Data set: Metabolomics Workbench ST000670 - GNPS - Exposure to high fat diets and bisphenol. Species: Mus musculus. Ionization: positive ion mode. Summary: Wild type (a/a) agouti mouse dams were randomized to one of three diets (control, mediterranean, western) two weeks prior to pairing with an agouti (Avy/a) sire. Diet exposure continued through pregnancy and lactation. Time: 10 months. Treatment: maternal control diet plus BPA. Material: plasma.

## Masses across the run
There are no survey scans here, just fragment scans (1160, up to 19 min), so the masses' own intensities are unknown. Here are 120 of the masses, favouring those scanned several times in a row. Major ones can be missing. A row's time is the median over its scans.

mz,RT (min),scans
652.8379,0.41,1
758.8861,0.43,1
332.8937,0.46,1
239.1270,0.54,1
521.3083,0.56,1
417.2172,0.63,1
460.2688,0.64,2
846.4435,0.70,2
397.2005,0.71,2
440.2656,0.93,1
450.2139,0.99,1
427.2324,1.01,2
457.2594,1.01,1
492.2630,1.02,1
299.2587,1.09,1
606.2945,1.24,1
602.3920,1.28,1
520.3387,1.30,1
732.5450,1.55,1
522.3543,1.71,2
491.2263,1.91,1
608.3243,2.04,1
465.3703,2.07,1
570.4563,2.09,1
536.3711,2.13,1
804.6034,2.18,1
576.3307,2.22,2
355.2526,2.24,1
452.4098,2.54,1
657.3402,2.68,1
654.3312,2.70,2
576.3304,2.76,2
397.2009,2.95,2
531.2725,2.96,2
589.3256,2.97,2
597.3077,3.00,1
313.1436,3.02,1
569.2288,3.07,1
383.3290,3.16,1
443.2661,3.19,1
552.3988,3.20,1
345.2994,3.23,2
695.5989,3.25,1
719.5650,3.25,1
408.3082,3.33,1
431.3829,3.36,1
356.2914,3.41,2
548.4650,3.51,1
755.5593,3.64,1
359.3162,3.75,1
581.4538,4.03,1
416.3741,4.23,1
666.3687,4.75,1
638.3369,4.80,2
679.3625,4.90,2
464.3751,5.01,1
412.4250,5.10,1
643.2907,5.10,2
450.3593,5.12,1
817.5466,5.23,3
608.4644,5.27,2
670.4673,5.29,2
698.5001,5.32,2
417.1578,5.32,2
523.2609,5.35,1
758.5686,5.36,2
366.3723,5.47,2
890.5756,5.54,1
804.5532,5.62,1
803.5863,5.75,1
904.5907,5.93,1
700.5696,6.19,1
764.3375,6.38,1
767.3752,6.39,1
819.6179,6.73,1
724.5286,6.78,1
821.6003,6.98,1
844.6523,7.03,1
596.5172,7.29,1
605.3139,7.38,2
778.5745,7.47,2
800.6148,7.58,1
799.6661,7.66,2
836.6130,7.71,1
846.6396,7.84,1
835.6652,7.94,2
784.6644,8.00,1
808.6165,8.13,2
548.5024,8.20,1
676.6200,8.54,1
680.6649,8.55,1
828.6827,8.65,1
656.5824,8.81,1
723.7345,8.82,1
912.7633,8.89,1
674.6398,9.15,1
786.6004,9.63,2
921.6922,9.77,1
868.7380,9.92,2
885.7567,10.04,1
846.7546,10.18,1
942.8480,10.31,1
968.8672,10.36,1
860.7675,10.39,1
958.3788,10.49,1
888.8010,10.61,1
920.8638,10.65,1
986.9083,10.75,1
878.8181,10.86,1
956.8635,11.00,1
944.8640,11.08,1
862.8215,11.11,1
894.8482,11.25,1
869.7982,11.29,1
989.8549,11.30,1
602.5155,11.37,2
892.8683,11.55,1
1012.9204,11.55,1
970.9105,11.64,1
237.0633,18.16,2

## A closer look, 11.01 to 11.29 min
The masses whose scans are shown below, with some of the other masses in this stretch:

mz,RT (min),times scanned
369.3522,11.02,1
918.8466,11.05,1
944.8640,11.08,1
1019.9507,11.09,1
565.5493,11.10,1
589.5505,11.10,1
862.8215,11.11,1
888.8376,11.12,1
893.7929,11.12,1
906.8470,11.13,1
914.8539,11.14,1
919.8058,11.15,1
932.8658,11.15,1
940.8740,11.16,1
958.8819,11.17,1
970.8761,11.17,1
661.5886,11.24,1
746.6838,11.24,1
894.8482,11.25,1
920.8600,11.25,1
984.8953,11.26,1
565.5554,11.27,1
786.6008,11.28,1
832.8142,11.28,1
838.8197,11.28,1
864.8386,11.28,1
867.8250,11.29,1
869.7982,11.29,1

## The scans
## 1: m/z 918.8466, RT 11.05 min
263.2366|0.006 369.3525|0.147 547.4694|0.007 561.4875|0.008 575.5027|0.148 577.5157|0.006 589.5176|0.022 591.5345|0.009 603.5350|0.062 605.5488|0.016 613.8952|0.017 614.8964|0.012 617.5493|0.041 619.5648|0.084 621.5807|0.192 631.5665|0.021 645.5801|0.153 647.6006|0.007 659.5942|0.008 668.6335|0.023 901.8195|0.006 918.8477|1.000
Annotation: Fragments: 645.5801 C42H77O4+, 621.5807 C40H77O4+, 575.5027 C37H67O4+, 369.3525 C27H45+. [M+NH4]+ of TG 55:2, C58H108O6 (rule-based lipid annotation).

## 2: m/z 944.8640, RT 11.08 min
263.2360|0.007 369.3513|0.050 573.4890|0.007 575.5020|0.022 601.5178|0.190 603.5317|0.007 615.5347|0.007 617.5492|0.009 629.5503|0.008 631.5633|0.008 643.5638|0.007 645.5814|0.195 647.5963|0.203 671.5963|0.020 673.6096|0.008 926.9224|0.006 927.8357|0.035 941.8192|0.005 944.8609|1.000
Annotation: Assigned product ions: 647.5963 C42H79O4+, 645.5814 C42H77O4+, 601.5178 C39H69O4+, 369.3513 C27H45+. Lipid: TG 57:3 (C60H110O6, [M+NH4]+).

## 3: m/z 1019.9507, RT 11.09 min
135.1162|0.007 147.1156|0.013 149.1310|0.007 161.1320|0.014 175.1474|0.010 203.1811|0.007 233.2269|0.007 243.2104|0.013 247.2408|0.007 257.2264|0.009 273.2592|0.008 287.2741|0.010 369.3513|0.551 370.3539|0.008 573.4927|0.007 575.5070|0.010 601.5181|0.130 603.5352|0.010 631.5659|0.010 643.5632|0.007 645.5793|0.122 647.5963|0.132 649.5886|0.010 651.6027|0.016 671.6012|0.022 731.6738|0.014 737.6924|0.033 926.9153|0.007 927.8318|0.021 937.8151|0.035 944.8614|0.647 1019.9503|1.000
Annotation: Tentatively CC(C)CCCC(C)C1CCC2C3CC=C4CC(CCCCCCCCC=CCCCCCCCC(=O)OC5CCC6(C)C(=CCC7C6CCC6(C)C(C(C)CCCC(C)C)CCC76)C5)CCC4(C)C3CCC12C or a related isomer (C72H122O2, [M+H]+). A better scan would help confirm this.

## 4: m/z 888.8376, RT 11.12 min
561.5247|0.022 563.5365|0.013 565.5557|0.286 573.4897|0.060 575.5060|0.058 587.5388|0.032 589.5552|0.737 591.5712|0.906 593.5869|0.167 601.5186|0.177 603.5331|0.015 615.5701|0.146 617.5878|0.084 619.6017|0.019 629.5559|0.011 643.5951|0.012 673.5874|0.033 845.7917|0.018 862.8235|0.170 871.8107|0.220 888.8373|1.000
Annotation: Peaks explained: 591.5712 C39H75O3+, 589.5552 C39H73O3+, 565.5557 C37H73O3+. Tentative composition C57H110NO5+.

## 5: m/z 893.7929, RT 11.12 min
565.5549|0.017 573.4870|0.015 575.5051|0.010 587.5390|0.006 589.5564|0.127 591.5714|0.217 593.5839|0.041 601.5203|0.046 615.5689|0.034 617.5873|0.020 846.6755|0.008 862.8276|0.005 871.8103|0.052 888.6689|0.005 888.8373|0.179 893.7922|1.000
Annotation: Tentative composition C57H106NaO5+.

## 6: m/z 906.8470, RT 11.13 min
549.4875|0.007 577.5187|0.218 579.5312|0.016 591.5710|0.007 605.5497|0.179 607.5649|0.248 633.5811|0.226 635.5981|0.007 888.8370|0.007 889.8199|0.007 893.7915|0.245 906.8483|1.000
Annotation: Fragments: 633.5811 C41H77O4+, 607.5649 C39H75O4+, 577.5187 C37H69O4+. Lipid: TG 54:1 (C57H108O6, [M+NH4]+).

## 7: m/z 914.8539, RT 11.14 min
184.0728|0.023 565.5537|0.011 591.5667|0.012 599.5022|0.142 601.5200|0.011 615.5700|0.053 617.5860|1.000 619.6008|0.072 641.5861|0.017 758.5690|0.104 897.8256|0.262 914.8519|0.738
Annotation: Assigned ions: 897.8256 C59H109O5+, 619.6008 C41H79O3+, 617.5860 C41H77O3+, 615.5700 C41H75O3+. Ion C59H112NO5+, likely [M+NH4]+ of C59H108O5; structure open. Likely class: Glycerolipids.

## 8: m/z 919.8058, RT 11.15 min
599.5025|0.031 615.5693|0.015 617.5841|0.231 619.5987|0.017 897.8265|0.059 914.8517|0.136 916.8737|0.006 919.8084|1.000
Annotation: Comes out with scan 7, and together they fit one molecule, C59H108O5, as [M+NH4]+ there and [M+Na]+ here. The ion is then C59H108NaO5+.

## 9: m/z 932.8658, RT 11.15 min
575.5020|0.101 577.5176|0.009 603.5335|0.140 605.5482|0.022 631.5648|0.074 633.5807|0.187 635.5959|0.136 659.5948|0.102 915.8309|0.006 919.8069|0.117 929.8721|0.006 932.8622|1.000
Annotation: Peaks explained: 659.5948 C43H79O4+, 635.5959 C41H79O4+, 633.5807 C41H77O4+, 603.5335 C39H71O4+. Lipid: TG 56:2 (C59H110O6, [M+NH4]+).

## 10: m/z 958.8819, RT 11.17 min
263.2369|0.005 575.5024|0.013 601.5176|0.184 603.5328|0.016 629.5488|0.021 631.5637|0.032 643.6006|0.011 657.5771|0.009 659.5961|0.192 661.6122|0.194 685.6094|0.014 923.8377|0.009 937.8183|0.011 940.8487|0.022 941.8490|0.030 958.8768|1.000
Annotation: Fragment formulas: 661.6122 C43H81O4+, 659.5961 C43H79O4+, 631.5637 C41H75O4+, 601.5176 C39H69O4+. [M+NH4]+ of TG 58:3, C61H112O6 (rule-based lipid annotation). Sum composition; the individual chains are not resolved.

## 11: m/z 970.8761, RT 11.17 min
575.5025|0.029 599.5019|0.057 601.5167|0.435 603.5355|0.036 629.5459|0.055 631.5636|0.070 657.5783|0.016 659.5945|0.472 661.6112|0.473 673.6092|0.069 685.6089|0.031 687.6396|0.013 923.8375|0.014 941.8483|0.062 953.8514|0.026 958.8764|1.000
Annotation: Peaks explained: 661.6112 C43H81O4+, 659.5945 C43H79O4+. Composition C62H116NO6+; not identified further. Likely class: Glycerolipids.

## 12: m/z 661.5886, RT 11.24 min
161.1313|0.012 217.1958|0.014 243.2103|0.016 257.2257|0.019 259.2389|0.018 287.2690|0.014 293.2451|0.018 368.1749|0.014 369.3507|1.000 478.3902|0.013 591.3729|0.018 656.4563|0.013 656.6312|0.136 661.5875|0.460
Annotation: Likely the lipid CE 17:0 (C44H78O2, [M+Na]+). This ion alone may not settle the call.

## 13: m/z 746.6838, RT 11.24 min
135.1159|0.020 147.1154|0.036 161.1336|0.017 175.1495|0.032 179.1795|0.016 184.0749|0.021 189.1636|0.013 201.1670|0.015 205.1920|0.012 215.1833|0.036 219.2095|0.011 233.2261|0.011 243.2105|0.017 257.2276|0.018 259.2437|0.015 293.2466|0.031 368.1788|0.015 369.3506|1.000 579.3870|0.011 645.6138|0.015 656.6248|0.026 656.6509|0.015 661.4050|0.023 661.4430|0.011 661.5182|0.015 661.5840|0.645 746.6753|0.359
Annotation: Composition C51H88NO2+; not identified further. Likely class: Steroids and steroid derivatives.

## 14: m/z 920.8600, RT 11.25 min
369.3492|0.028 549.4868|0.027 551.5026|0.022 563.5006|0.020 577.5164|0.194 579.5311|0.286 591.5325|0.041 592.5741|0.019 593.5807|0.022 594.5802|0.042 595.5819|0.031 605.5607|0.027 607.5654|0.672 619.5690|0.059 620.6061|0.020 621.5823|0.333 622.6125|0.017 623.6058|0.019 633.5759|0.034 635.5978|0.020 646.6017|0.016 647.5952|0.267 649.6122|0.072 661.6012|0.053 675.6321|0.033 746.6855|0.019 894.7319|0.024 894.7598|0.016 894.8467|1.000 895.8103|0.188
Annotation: Fragments: 894.8467 C56H112NO6+, 621.5823 C40H77O4+, 607.5654 C39H75O4+. Composition C58H114NO6+; not identified further. Likely class: Glycerolipids.

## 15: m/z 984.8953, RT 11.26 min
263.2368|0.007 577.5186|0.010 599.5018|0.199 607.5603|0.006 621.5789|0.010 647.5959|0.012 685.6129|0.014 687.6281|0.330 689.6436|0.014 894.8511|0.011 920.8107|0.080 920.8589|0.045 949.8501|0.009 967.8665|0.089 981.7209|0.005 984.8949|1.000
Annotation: Fragments: 687.6281 C45H83O4+, 599.5018 C39H67O4+. Level 3: TG 60:4 | C63H114O6 | [M+NH4]+.

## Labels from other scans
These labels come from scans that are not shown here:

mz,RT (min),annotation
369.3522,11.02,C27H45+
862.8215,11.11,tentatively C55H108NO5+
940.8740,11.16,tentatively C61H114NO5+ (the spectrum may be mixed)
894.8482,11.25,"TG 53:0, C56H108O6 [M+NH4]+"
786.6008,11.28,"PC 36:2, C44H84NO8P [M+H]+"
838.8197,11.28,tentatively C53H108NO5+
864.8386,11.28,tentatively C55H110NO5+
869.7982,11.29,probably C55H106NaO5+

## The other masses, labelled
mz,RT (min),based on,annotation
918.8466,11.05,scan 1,"TG 55:2, C58H108O6 [M+NH4]+"
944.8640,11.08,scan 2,"TG 57:3, C60H110O6 [M+NH4]+"
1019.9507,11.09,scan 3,"tentatively CC(C)CCCC(C)C1CCC2C3CC=C4CC(CCCCCCCCC=CCCCCCCCC(=O)OC5CCC6(C)C(=CCC7C6CCC6(C)C(C(C)CCCC(C)C)CCC76)C5)CCC4(C)C3CCC12C or an isomer, C72H122O2 [M+H]+"
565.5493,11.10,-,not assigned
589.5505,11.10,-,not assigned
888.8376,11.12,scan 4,tentatively C57H110NO5+
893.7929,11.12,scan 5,tentatively C57H106NaO5+
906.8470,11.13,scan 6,"TG 54:1, C57H108O6 [M+NH4]+"
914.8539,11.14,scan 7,probably C59H108O5 [M+NH4]+
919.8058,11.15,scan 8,tentatively C59H108NaO5+
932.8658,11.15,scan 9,"TG 56:2, C59H110O6 [M+NH4]+"
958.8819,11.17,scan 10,"TG 58:3, C61H112O6 [M+NH4]+"
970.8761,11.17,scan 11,C62H116NO6+
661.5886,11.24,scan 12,"likely CE 17:0, C44H78O2 [M+Na]+"
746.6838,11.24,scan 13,C51H88NO2+
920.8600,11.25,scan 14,C58H114NO6+
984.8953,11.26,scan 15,"TG 60:4, C63H114O6 [M+NH4]+"
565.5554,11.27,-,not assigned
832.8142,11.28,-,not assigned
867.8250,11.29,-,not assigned